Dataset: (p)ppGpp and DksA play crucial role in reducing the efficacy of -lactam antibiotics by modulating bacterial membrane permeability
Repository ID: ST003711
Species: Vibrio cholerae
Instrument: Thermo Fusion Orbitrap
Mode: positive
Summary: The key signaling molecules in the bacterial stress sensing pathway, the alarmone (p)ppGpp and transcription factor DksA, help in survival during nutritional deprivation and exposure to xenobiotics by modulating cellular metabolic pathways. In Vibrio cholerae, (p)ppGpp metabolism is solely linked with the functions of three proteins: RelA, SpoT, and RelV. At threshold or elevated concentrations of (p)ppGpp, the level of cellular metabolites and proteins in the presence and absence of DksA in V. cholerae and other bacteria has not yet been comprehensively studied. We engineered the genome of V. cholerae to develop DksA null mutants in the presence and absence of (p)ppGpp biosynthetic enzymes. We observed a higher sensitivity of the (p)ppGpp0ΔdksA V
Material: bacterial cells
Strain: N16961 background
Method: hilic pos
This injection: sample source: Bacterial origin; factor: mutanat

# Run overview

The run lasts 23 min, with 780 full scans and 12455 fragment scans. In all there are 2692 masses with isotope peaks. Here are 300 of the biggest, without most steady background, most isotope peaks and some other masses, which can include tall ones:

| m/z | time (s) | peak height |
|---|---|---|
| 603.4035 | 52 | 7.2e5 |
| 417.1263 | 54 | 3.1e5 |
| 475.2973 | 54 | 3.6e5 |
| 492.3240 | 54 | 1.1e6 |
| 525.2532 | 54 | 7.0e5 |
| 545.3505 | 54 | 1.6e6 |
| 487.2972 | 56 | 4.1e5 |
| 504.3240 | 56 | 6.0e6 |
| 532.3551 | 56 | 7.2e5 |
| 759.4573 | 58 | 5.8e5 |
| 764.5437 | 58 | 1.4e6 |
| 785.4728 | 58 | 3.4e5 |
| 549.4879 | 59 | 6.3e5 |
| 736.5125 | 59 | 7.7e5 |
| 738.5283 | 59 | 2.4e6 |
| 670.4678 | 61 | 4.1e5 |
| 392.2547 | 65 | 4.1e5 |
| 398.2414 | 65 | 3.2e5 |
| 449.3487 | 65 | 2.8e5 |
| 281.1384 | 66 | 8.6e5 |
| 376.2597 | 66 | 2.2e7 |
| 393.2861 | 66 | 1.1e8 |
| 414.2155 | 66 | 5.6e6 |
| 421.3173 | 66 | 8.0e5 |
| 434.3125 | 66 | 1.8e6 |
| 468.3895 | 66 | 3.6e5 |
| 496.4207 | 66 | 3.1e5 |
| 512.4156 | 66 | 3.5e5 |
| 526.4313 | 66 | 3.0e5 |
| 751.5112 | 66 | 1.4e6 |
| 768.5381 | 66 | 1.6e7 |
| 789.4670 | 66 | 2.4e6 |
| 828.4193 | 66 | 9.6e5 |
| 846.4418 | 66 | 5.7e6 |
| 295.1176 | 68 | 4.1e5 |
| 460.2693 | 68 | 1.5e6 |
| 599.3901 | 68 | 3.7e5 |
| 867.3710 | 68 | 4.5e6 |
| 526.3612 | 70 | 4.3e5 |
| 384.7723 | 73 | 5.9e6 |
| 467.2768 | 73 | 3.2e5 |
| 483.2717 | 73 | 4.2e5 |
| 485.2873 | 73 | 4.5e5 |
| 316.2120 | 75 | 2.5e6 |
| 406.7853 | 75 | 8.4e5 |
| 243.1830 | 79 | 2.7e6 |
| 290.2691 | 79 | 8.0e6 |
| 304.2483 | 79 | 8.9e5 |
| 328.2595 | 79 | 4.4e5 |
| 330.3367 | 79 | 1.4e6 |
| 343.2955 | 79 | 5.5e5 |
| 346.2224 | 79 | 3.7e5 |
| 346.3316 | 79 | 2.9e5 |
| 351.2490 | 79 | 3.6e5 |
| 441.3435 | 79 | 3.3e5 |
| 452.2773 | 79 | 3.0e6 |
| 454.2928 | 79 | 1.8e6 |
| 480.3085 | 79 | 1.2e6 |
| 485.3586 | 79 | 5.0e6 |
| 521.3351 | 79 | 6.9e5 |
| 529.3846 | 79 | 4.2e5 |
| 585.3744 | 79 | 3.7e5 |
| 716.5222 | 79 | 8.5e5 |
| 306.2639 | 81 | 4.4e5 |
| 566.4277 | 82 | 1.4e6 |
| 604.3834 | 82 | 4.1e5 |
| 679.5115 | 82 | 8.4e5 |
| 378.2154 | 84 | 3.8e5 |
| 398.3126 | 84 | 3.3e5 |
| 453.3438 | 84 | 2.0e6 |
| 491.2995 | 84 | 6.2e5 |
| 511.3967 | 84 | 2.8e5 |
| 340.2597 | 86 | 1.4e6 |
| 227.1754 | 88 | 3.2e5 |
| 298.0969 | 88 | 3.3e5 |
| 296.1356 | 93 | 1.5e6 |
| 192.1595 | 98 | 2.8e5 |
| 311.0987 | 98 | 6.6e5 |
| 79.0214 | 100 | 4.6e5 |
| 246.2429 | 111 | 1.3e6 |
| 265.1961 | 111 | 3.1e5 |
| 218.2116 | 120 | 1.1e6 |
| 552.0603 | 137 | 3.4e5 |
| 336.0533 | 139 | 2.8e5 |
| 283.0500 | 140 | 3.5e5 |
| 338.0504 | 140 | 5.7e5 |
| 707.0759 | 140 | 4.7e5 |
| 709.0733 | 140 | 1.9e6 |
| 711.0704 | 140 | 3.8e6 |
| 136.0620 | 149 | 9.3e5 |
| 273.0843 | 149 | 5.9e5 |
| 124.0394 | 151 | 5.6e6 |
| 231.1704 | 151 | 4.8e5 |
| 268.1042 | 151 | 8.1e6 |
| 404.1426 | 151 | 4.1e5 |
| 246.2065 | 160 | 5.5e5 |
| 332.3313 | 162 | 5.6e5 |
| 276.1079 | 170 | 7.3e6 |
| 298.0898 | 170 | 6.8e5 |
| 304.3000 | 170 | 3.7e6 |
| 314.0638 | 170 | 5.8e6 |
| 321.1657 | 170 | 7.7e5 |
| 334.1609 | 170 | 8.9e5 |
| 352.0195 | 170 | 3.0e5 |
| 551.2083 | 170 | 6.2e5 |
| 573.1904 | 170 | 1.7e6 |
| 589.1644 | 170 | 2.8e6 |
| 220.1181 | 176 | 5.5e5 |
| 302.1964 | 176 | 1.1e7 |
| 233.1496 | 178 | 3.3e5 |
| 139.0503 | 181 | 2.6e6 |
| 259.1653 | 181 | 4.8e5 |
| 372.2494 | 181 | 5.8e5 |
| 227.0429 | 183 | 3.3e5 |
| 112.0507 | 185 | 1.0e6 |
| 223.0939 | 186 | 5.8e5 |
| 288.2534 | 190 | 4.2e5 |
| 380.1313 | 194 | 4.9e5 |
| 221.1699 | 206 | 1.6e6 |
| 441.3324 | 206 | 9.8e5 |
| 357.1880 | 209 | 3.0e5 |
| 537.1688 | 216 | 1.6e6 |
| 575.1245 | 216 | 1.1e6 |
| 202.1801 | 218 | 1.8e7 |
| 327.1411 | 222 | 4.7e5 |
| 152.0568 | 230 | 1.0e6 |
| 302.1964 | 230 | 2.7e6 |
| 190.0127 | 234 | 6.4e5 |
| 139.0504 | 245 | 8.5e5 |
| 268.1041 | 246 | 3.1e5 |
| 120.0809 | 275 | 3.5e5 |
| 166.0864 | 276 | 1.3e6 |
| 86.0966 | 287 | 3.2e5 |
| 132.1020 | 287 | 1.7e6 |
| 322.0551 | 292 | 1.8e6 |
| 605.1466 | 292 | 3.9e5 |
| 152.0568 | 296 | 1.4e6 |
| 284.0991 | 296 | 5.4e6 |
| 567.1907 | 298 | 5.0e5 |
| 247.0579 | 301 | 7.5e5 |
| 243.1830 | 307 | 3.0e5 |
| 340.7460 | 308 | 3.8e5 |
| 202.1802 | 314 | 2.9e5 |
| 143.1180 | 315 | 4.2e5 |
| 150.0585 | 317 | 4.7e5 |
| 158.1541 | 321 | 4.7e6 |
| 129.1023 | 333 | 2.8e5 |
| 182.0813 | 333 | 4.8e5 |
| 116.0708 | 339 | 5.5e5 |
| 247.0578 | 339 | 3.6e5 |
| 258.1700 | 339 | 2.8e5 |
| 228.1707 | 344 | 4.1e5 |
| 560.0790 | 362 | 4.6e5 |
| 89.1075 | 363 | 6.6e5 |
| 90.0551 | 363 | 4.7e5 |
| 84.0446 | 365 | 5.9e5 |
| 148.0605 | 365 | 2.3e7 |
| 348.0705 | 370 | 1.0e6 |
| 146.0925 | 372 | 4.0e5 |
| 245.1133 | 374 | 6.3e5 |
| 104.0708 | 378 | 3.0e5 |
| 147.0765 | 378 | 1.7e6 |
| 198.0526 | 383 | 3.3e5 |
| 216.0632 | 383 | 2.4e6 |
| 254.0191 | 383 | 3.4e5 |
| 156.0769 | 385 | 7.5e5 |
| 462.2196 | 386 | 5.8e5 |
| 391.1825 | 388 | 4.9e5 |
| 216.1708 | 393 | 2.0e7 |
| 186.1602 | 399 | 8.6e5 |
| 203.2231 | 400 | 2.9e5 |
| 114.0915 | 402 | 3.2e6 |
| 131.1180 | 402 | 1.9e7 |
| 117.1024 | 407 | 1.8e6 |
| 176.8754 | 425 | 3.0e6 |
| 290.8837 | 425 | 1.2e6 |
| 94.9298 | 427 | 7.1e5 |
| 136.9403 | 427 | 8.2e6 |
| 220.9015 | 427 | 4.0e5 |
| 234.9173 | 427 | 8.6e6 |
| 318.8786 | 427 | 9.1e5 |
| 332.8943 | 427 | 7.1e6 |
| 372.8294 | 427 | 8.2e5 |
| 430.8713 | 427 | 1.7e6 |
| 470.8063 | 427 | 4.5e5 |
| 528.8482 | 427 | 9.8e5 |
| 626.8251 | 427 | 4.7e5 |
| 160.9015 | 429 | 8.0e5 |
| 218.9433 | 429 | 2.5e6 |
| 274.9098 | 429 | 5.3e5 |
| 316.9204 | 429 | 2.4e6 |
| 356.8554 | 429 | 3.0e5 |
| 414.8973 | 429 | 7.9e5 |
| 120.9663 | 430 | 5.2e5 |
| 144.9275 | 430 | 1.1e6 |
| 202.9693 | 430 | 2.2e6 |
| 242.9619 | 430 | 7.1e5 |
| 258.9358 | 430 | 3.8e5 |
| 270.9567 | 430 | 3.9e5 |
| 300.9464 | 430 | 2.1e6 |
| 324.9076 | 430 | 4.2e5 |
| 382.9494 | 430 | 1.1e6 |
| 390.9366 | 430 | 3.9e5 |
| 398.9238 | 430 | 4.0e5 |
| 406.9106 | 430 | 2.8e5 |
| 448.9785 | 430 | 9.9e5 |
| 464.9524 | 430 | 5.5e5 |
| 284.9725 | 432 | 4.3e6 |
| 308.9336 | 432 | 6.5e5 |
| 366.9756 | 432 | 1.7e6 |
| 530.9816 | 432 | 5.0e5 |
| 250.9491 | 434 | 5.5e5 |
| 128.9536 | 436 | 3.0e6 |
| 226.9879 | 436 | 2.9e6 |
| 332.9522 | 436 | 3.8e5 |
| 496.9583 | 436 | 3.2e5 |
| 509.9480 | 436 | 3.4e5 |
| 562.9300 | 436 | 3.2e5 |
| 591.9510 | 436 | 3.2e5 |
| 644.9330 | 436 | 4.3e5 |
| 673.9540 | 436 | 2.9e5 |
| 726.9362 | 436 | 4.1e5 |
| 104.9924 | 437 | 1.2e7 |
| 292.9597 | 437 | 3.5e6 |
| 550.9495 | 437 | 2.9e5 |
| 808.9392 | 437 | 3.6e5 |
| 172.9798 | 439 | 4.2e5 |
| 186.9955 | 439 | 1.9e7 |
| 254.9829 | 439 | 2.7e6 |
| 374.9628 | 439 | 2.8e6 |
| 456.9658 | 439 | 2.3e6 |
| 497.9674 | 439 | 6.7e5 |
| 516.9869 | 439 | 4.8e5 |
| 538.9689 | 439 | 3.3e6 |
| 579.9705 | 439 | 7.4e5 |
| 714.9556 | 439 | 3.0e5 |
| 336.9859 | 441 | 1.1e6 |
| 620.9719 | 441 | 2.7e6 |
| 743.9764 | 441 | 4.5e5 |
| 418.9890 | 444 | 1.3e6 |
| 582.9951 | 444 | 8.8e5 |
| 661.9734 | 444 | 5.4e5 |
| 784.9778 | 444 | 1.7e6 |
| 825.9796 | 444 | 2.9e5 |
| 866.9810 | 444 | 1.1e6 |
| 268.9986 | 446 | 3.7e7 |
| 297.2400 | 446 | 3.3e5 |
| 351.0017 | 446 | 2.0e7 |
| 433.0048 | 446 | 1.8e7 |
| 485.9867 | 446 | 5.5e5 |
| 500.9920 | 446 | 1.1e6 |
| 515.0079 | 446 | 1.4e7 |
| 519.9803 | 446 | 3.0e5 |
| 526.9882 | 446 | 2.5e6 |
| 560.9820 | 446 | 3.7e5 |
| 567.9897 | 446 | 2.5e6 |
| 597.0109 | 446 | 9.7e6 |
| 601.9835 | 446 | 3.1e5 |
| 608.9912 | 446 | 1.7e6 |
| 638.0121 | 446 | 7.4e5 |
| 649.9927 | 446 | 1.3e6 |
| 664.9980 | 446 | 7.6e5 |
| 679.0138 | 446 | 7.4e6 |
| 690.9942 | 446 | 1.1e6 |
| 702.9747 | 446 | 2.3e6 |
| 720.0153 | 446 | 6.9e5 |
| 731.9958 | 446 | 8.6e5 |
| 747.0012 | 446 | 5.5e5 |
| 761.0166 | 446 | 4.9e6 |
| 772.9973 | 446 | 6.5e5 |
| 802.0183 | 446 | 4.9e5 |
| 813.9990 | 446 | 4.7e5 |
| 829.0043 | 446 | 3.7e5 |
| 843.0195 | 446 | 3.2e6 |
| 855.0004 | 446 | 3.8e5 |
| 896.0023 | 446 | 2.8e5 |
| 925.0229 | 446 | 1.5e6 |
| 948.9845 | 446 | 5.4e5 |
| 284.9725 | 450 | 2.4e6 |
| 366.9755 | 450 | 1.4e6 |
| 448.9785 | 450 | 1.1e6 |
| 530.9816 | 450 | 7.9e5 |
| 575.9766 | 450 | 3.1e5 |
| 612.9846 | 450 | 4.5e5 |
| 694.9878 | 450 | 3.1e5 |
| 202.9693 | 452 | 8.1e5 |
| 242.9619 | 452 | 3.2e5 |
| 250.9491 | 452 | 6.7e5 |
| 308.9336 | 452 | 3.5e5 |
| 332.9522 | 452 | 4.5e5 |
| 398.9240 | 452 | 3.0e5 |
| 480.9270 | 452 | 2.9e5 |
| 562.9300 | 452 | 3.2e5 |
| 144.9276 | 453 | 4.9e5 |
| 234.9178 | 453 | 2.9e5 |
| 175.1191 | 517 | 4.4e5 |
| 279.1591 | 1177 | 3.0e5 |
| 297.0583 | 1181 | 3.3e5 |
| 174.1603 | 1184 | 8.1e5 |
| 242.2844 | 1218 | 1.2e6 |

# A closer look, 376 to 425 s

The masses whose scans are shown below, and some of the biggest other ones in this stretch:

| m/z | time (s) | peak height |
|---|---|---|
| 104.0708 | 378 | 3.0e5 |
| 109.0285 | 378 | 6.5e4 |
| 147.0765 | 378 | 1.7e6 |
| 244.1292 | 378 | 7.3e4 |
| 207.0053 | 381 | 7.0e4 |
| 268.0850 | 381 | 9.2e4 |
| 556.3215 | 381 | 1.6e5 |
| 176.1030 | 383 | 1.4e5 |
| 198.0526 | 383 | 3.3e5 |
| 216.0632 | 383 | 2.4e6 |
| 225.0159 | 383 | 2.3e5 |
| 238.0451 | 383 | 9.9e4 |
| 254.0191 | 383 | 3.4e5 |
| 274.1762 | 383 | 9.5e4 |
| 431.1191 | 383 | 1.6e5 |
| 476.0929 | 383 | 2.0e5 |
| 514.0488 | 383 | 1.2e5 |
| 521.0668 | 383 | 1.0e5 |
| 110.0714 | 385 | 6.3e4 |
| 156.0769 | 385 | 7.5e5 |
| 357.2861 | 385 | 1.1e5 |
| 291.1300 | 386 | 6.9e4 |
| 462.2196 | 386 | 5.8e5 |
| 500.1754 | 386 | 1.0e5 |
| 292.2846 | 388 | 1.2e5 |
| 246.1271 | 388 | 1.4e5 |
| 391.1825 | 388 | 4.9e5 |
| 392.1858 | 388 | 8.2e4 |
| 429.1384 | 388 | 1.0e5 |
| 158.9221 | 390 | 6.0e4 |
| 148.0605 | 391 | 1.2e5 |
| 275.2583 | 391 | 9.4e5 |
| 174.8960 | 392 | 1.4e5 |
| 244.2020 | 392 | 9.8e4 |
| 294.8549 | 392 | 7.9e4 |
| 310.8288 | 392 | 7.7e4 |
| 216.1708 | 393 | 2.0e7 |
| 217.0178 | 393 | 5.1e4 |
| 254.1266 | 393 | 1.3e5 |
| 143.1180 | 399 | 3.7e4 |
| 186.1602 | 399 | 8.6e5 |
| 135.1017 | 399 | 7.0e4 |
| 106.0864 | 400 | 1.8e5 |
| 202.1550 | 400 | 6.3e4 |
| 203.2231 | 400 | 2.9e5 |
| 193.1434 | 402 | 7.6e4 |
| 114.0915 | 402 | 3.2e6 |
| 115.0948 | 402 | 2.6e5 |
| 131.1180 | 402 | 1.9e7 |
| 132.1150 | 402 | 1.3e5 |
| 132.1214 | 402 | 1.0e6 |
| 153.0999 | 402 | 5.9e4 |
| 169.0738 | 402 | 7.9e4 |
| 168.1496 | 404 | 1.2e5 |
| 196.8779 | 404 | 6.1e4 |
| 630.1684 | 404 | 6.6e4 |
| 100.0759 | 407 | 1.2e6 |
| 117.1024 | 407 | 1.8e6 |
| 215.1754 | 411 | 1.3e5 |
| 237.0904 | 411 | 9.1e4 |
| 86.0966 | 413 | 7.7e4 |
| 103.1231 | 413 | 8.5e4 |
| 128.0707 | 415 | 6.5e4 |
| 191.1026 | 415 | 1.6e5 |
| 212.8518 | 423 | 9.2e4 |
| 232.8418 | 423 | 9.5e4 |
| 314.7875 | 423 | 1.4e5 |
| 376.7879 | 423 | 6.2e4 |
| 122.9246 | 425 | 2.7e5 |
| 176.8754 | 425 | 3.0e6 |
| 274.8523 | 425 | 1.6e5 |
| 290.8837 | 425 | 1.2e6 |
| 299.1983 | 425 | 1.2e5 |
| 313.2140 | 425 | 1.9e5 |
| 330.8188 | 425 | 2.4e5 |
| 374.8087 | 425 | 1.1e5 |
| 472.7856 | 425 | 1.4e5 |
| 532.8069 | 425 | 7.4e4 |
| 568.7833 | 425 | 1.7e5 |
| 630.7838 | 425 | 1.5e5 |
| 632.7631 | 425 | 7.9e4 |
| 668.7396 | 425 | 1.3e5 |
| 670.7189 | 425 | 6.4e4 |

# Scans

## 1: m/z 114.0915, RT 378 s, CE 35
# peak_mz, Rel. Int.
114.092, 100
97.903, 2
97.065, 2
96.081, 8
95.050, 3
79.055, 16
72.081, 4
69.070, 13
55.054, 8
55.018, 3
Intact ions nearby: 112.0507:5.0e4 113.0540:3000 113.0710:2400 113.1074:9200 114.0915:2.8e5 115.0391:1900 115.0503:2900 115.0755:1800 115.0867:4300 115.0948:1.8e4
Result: Assigned ions: 96.081 C6H10N+, 79.055 C6H7+, 72.081 C4H10N+, 69.070 C5H9+, 55.054 C4H7+, 55.018 C3H3O+. The ion is C6H12NO+. Confidence 1.00.

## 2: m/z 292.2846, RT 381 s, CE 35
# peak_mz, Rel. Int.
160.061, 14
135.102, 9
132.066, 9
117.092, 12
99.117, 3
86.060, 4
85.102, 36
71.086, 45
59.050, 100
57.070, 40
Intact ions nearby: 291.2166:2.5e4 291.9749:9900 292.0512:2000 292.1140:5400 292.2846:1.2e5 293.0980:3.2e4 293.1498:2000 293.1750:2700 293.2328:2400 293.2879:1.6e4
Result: Ion C16H38NO3+, likely [M+NH4]+ of C16H34O3; structure open. Confidence 0.94.

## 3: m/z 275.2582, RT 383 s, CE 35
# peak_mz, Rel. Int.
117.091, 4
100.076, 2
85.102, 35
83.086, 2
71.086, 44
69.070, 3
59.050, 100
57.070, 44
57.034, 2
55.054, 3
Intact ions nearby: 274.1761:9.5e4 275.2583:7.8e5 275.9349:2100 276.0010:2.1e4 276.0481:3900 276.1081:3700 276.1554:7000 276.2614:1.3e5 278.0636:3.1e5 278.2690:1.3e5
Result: Assigned product ions: 117.091 C6H13O2+, 85.102 C6H13+, 71.086 C5H11+, 59.050 C3H7O+, 57.070 C4H9+. Ion C16H35O3+, likely [M+H]+ of C16H34O3; structure open. Confidence 0.99.
Possible structures for C16H34O3 [M+H]+ (probability): 1-(1-decoxypropan-2-yloxy)propan-2-ol, CCCCCCCCCCOCC(C)OCC(C)O, p=0.11 | CC(C)CCCC(C)CCOCC(C)OCC(C)O (in silico), p=0.08 | not listed, p=0.81

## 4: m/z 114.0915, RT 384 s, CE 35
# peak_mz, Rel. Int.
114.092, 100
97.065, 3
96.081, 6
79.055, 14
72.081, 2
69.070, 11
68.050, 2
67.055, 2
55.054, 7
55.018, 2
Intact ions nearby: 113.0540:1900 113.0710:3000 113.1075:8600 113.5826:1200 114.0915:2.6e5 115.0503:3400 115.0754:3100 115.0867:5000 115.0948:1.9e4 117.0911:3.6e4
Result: Assigned ions: 79.055 C6H7+, 69.070 C5H9+. The ion is C6H12NO+. Confidence 1.00.

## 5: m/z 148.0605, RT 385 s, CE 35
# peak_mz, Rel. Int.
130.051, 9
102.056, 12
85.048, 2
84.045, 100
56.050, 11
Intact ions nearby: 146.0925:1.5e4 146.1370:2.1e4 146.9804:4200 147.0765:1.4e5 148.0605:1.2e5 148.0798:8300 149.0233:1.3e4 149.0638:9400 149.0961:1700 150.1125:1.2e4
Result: Fragments: 130.051 C5H8NO3+, 102.056 C4H8NO2+, 84.045 C4H6NO+, 56.050 C3H6N+. glutamic acid, NC(CCC(=O)O)C(=O)O; C5H9NO4, [M+H]+. No standard was run. Confidence 0.93. Likely class: Carboxylic acids and derivatives.
Possible structures for C5H9NO4 [M+H]+ (probability): glutamic acid, NC(CCC(=O)O)C(=O)O, p=0.93 | not listed, p=0.07

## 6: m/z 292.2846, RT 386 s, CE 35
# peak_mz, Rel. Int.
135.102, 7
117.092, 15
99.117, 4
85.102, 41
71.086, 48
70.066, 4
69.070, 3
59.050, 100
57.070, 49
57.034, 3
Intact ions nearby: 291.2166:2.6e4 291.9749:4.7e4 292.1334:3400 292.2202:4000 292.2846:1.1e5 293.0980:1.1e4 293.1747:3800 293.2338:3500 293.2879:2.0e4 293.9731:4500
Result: Assigned product ions: 59.050 C3H7O+, 57.070 C4H9+. Ion C16H38NO3+, likely [M+NH4]+ of C16H34O3; structure open. Confidence 0.95.

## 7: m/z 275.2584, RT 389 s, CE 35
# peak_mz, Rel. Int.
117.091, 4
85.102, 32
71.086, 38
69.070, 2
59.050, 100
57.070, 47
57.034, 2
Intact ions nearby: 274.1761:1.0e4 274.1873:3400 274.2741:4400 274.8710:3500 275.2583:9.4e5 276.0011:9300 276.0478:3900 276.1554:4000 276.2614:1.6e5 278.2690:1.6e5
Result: Fragment formulas: 85.102 C6H13+, 71.086 C5H11+, 59.050 C3H7O+, 57.070 C4H9+. Ion C16H35O3+, likely [M+H]+ of C16H34O3; structure open. Confidence 0.99.
Possible structures for C16H34O3 [M+H]+ (probability): 1-(1-decoxypropan-2-yloxy)propan-2-ol, CCCCCCCCCCOCC(C)OCC(C)O, p=0.11 | CC(C)CCCC(C)CCOCC(C)OCC(C)O (in silico), p=0.08 | not listed, p=0.81

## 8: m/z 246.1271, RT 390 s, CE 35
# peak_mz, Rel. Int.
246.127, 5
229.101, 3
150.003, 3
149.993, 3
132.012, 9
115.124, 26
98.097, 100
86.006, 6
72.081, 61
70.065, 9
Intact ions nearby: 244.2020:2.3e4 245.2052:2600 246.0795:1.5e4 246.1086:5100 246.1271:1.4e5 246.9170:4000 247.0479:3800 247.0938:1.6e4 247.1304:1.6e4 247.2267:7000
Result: Assigned product ions: 98.097 C6H12N+, 72.081 C4H10N+. Best ion formula, uncertain: C10H20N3O2S+. Confidence 0.68.

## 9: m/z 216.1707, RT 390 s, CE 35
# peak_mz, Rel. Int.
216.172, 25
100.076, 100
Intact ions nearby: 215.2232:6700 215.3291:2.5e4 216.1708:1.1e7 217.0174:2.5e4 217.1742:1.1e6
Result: The ion is C10H22N3O2+. Confidence 1.00.

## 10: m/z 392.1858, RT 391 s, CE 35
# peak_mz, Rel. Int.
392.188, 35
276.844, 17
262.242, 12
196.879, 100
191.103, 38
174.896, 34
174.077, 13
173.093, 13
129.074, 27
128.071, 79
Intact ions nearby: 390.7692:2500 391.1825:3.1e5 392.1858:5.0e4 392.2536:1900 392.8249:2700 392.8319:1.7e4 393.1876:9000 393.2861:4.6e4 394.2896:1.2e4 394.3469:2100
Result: Best ion formula, uncertain: C15H27N4O8+. What was isolated is the M+1 isotope of that ion.

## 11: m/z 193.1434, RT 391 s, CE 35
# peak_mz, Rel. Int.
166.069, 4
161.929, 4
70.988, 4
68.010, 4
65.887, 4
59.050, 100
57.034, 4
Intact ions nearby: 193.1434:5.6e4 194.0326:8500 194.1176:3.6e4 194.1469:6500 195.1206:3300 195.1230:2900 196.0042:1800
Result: The ion is C9H21O4+. Confidence 0.94.
Possible structures for C9H20O4 [M+H]+ (probability): 2-[2-(2-hydroxypropoxy)propoxy]propan-1-ol, CC(O)COC(C)COC(C)CO, p=0.20 | 3-[3-(3-hydroxypropoxy)propoxy]propan-1-ol, OCCCOCCCOCCCO, p=0.13 | CC(CO)OCCCOCCCO (in silico), p=0.04 | not listed, p=0.63

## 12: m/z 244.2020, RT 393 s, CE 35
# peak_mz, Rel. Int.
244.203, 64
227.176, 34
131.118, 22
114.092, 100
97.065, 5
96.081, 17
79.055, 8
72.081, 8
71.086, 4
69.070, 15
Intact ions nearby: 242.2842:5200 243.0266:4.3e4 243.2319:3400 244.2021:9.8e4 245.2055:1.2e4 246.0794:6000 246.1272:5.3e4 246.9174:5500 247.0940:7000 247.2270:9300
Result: Assigned product ions: 227.176 C12H23N2O2+, 114.092 C6H12NO+. The ion is C12H26N3O2+. Confidence 1.00.

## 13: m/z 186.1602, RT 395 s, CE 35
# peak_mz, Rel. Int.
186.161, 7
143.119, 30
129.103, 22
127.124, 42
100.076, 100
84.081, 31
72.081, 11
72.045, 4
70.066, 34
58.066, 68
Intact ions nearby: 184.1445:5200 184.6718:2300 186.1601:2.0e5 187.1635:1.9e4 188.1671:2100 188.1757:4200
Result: Assigned ions: 127.124 C7H15N2+, 100.076 C5H10NO+, 70.066 C4H8N+, 58.066 C3H8N+. Ion C9H20N3O+, likely [M+H]+ of C9H19N3O; structure open. Confidence 0.77.

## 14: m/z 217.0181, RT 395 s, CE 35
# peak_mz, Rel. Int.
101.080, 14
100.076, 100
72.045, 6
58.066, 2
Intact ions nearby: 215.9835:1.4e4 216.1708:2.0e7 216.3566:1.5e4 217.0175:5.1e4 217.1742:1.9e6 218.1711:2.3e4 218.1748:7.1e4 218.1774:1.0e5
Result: No annotation. The spectrum may be mixed.

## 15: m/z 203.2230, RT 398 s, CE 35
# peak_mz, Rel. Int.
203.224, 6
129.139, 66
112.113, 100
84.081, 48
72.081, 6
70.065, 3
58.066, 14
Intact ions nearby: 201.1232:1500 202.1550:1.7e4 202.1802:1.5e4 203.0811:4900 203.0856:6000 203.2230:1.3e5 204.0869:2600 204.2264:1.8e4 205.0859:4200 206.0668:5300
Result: Fragment formulas: 129.139 C7H17N2+, 84.081 C5H10N+, 72.081 C4H10N+, 70.065 C4H8N+, 58.066 C3H8N+. C10H26N4, seen as [M+H]+. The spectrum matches Spermine, NCCCNCCCCNCCCN (MSI level 2). (Organonitrogen compounds)

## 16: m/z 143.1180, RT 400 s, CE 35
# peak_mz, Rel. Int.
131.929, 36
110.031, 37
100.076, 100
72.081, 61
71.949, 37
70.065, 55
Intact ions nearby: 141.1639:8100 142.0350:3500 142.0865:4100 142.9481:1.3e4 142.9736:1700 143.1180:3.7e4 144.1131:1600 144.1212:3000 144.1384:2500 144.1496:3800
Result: Assigned product ions: 100.076 C5H10NO+, 72.081 C4H10N+, 70.065 C4H8N+. The ion is C7H15N2O+. Confidence 0.96.
Possible structures for C7H14N2O [M+H]+ (probability): 1-morpholin-4-ylpropan-2-imine, CC(=N)CN1CCOCC1, p=0.06 | 3,4,6,7,8,9-hexahydro-1H-pyridazino[1,2-c][1,3,4]oxadiazine, C1CCN2COCCN2C1, p=0.04 | not listed, p=0.90

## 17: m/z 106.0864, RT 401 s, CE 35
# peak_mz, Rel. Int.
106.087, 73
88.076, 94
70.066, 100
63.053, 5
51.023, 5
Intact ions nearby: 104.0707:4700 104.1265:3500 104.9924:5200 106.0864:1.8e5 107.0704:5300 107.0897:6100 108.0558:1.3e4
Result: Assigned product ions: 88.076 C4H10NO+, 70.066 C4H8N+. [M+H]+ of C4H11NO2; a weak lead is Diethanolamine, OCCNCCO or something close to it. Confidence 0.53.
Possible structures for C4H11NO2 [M+H]+ (probability): Diethanolamine, OCCNCCO, p=0.48 | 1-amino-2-methylpropane-1,2-diol, CC(C)(O)C(N)O, p=0.05 | not listed, p=0.47

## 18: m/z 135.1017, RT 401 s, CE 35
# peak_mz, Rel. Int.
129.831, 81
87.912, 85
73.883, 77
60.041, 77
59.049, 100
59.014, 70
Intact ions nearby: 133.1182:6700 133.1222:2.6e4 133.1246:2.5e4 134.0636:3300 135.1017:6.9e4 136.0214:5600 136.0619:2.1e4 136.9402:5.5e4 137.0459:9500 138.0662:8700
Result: Fragments: 59.049 C3H7O+, 59.014 C2H3O2+. Ion C6H15O3+, likely [M+H]+ of C6H14O3; structure open. Some main peaks are unassigned, so the spectrum may be mixed.

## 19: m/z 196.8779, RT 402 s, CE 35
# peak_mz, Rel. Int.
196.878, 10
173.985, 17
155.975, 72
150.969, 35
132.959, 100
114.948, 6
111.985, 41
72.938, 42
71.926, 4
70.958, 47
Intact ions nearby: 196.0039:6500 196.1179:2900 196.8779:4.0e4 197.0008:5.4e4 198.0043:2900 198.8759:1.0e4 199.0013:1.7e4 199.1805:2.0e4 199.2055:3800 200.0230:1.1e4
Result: Likely inorganic or metal-containing ion. Confidence 0.80. The spectrum may be mixed.

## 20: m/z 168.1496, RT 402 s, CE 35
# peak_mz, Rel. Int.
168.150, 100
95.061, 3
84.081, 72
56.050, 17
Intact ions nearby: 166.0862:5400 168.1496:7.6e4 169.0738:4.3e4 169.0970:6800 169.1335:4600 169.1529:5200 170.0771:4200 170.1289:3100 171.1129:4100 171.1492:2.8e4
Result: Peaks explained: 84.081 C5H10N+, 56.050 C3H6N+. The ion is C9H18N3+. Confidence 1.00.

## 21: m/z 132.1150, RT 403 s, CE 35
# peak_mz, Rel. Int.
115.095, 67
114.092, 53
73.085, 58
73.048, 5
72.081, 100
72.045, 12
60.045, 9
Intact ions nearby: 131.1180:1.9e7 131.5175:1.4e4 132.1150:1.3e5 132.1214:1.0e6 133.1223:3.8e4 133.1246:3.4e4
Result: Unassigned. The spectrum may be mixed.

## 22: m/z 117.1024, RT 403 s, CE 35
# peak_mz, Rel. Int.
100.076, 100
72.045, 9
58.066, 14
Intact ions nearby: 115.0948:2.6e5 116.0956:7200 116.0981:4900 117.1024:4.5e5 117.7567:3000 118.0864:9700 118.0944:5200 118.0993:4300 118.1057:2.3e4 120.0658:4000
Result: Assigned ions: 100.076 C5H10NO+, 72.045 C3H6NO+, 58.066 C3H8N+. Ion C5H13N2O+, likely [M+H]+ of C5H12N2O; structure open. Confidence 0.98. Likely class: Carboxylic acids and derivatives.
Possible structures for C5H12N2O [M+H]+ (probability): N-monoacetylalkane-alpha,omega-diamine, CC(=O)NCCCN, p=0.36 | N-(3-aminopropyl)-N-methylformamide, CN(C=O)CCCN, p=0.07 | not listed, p=0.57

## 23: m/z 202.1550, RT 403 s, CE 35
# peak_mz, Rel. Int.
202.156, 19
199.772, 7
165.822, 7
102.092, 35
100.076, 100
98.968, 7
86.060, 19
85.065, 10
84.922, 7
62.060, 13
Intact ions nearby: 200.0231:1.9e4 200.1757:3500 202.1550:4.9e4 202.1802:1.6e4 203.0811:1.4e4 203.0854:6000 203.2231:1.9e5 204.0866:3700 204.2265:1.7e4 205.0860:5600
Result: Fragment formulas: 102.092 C5H12NO+, 100.076 C5H10NO+. The ion is C9H20N3O2+. Confidence 0.98. Likely class: Carboxylic acids and derivatives.

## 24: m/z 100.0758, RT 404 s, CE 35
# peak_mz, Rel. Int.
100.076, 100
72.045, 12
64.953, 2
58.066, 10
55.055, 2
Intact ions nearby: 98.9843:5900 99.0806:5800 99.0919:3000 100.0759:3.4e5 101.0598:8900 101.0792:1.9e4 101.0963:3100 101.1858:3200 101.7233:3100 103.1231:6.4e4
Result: Elutes with scan 22, and the two masses fit one molecule, C5H12N2O, as [M+H]+ there and [M+H-NH3]+ here. That would make the ion C5H10NO+.

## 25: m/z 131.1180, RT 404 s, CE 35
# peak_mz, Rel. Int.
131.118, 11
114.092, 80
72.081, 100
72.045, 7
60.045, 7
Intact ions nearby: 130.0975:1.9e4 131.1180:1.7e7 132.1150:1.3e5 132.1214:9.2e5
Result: Fragment formulas: 114.092 C6H12NO+, 72.081 C4H10N+, 72.045 C3H6NO+, 60.045 C2H6NO+. Likely N-acetylputrescine, CC(=O)NCCCCN (C6H14N2O, [M+H]+). Confidence 0.83. Likely class: Carboximidic acids and derivatives.
Possible structures for C6H14N2O [M+H]+ (probability): N-acetylputrescine, CC(=O)NCCCCN, p=0.83 | not listed, p=0.17

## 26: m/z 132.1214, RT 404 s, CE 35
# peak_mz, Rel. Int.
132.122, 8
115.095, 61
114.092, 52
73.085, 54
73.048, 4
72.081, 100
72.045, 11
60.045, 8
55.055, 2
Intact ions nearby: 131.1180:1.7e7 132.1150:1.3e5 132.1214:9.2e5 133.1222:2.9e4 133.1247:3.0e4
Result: N-acetylputrescine, CC(=O)NCCCCN; C6H14N2O, [M+H]+. No standard was run. Confidence 0.93. Likely class: Carboximidic acids and derivatives. What was isolated is the M+1 isotope of that ion.

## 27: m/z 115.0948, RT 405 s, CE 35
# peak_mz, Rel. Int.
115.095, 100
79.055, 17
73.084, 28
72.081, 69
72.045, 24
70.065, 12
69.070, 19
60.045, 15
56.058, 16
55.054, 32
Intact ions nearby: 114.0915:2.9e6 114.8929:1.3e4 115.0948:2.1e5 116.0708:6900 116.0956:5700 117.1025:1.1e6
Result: Ion C6H12NO+, likely [M+H]+ of C6H11NO; structure open. What was isolated is the M+1 isotope of that ion. Confidence 0.77.

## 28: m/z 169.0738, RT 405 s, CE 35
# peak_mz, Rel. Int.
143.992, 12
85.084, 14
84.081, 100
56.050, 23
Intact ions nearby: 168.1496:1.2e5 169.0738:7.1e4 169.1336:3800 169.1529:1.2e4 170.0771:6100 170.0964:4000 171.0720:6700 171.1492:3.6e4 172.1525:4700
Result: Appears at about the same time as scan 25, and together they fit one molecule, C6H14N2O, as [M+H]+ there and [M+K]+ here. N-acetylputrescine, CC(=O)NCCCCN; C6H14N2O, [M+K]+. No standard was run. Confidence 0.93. Likely class: Carboximidic acids and derivatives. This ion alone may not settle the call.

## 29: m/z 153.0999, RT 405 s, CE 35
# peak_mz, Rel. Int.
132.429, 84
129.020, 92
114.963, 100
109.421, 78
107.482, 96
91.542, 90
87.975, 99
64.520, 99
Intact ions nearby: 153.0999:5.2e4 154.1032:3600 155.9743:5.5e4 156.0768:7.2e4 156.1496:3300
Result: Comes out with scan 25, and the two masses fit one molecule, C6H14N2O, as [M+H]+ there and [M+Na]+ here. The ion is then C6H14N2NaO+.

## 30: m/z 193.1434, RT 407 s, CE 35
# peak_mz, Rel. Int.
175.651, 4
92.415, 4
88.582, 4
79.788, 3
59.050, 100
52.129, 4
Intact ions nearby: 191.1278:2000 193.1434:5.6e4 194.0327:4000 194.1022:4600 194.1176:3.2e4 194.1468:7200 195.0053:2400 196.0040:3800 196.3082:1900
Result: The ion is C9H21O4+. A better scan would help confirm this. Confidence 0.96.

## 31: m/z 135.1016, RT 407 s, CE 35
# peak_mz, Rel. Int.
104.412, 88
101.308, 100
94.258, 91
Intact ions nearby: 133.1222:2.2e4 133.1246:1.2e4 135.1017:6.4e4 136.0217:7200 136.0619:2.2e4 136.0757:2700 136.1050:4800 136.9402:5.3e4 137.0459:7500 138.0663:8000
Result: The ion is C6H15O3+. A better scan would help confirm this. Some main peaks are unassigned, so the spectrum may be mixed.

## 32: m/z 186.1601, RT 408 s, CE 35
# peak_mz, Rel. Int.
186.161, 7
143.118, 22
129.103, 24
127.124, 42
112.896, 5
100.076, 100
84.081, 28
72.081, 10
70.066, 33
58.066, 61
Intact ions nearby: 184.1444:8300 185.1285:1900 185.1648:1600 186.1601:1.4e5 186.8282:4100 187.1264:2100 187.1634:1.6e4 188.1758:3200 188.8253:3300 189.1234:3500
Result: Assigned ions: 127.124 C7H15N2+, 100.076 C5H10NO+, 70.066 C4H8N+, 58.066 C3H8N+. Ion C9H20N3O+, likely [M+H]+ of C9H19N3O; structure open. Confidence 0.77.

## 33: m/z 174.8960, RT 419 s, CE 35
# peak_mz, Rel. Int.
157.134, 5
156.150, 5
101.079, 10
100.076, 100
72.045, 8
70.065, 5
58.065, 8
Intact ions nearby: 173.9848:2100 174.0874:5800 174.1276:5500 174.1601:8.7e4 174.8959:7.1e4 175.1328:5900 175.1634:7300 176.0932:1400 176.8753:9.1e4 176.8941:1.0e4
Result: No confident match or formula. The spectrum may be mixed.

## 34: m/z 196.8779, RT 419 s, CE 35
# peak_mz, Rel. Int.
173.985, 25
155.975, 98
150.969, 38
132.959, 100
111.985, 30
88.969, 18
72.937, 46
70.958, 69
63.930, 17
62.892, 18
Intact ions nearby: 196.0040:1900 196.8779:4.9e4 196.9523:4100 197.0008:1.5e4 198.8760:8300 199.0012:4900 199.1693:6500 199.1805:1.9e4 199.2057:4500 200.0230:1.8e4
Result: Likely inorganic or metal-containing ion. Confidence 0.80.

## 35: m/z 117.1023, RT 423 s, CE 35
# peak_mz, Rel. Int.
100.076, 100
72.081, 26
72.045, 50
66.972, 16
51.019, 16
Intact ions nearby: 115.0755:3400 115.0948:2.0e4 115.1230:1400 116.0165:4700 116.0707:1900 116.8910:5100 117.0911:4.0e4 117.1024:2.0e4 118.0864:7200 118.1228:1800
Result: Peaks explained: 100.076 C5H10NO+, 72.081 C4H10N+, 72.045 C3H6NO+. Ion C5H13N2O+, likely [M+H]+ of C5H12N2O; structure open. Confidence 0.74. Likely class: Carboxylic acids and derivatives. The spectrum may be mixed.

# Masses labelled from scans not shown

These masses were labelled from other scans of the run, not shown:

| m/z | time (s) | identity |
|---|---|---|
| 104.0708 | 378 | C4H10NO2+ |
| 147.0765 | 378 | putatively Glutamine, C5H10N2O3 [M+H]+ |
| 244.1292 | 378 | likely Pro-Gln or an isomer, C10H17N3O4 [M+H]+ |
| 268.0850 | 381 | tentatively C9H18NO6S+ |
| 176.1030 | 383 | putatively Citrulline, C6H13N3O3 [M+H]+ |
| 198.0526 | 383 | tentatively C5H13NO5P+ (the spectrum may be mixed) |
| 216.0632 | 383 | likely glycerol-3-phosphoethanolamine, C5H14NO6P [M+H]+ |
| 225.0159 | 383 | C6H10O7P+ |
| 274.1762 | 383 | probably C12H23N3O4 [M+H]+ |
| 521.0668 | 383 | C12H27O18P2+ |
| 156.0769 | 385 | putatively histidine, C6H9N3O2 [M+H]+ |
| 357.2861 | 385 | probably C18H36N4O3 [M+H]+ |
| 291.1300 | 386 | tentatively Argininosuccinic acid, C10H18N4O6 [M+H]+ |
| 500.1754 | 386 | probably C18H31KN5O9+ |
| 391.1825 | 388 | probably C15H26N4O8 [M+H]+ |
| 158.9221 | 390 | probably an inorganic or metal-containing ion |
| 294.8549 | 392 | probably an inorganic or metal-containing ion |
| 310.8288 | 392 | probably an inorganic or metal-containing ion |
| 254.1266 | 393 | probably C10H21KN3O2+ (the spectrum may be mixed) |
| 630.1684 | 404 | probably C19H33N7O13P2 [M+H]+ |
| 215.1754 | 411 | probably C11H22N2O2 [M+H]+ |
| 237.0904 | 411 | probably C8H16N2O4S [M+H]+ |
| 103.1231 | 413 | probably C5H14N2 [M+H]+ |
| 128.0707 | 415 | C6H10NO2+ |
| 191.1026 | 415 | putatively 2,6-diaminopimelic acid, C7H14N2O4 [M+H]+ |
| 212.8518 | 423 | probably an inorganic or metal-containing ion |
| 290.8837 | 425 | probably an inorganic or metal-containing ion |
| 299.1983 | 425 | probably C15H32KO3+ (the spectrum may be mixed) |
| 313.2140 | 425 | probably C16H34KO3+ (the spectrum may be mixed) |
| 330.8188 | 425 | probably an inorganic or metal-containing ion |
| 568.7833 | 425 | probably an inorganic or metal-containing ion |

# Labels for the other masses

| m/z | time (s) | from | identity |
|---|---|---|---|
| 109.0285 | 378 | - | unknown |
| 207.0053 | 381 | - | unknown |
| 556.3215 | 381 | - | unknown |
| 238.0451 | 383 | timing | probably [M+Na]+ of the molecule that gives 216.0632 (likely glycerol-3-phosphoethanolamine) |
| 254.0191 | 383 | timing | probably [M+K]+ of the molecule that gives 216.0632 (likely glycerol-3-phosphoethanolamine) |
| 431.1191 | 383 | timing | probably [2M+H]+ of the molecule that gives 216.0632 (likely glycerol-3-phosphoethanolamine) |
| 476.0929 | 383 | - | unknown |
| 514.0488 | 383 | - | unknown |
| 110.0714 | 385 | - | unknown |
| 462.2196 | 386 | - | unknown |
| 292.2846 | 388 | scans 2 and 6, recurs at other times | probably C16H34O3 [M+NH4]+ (perhaps background, or a peak's tail) |
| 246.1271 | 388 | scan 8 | tentatively C10H20N3O2S+ |
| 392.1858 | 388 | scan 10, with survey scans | probably an isotope peak of 391.1825 |
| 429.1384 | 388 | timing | probably [M+K]+ of the molecule that gives 391.1825 (C15H26N4O8) |
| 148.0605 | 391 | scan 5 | glutamic acid, C5H9NO4 [M+H]+ |
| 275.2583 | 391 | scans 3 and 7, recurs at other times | probably C16H34O3 [M+H]+ (perhaps background, or a peak's tail) |
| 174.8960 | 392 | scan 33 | unknown |
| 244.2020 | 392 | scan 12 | C12H26N3O2+ |
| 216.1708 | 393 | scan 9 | C10H22N3O2+ |
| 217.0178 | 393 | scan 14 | unknown |
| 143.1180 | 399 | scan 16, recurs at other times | C7H15N2O+ (perhaps background, or a peak's tail) |
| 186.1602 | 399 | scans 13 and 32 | probably C9H19N3O [M+H]+ |
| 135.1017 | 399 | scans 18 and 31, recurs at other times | probably C6H14O3 [M+H]+ (the spectrum may be mixed) (perhaps background, or a peak's tail) |
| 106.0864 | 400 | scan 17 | tentatively Diethanolamine or an isomer, C4H11NO2 [M+H]+, usually a lab contaminant |
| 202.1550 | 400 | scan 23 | C9H20N3O2+ |
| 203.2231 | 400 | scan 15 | putatively Spermine, C10H26N4 [M+H]+ |
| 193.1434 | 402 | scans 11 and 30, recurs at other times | C9H21O4+ (perhaps background, or a peak's tail) |
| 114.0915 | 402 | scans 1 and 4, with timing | probably [M+H-NH3]+ of the molecule that gives 131.1180 (likely N-acetylputrescine) |
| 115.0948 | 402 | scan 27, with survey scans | probably an isotope peak of 114.0915 |
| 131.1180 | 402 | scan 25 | likely N-acetylputrescine, C6H14N2O [M+H]+ |
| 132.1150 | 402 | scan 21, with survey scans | probably an isotope peak of 131.1180 |
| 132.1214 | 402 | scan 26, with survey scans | probably an isotope peak of 131.1180 |
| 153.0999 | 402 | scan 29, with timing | probably [M+Na]+ of the molecule that gives 131.1180 (likely N-acetylputrescine) |
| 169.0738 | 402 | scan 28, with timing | probably [M+K]+ of the molecule that gives 131.1180 (likely N-acetylputrescine) |
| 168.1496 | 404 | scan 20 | C9H18N3+ |
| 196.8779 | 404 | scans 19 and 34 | probably an inorganic or metal-containing ion |
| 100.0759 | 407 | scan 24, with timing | probably [M+H-NH3]+ of the molecule that gives 117.1024 (C5H12N2O) |
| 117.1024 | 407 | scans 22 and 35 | probably C5H12N2O [M+H]+ |
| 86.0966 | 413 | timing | probably [M+H-NH3]+ of the molecule that gives 103.1231 (C5H14N2) |
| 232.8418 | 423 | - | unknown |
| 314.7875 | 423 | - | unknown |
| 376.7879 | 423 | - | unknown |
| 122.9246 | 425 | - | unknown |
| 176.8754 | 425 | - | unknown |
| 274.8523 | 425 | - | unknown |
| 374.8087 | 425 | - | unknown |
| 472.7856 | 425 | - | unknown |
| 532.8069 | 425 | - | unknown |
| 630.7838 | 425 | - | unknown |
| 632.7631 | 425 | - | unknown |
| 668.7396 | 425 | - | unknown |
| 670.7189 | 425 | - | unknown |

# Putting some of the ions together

- At 383 s, 4 masses probably come from one molecule, likely glycerol-3-phosphoethanolamine (C5H14NO6P): 216.0632 [M+H]+, 238.0451 [M+Na]+, 254.0191 [M+K]+ and 431.1191 [2M+H]+.
- At 388 s, 2 masses probably come from one molecule, C15H26N4O8: 391.1825 [M+H]+ and 429.1384 [M+K]+.
- At 402 s, 4 masses probably come from one molecule, likely N-acetylputrescine (C6H14N2O): 131.1180 [M+H]+, 153.0999 [M+Na]+, 169.0738 [M+K]+ and 114.0915 [M+H-NH3]+.
- At 407 s, 2 masses probably come from one molecule, C5H12N2O: 117.1024 [M+H]+ and 100.0759 [M+H-NH3]+.
- At 413 s, 2 masses probably come from one molecule, C5H14N2: 103.1231 [M+H]+ and 86.0966 [M+H-NH3]+.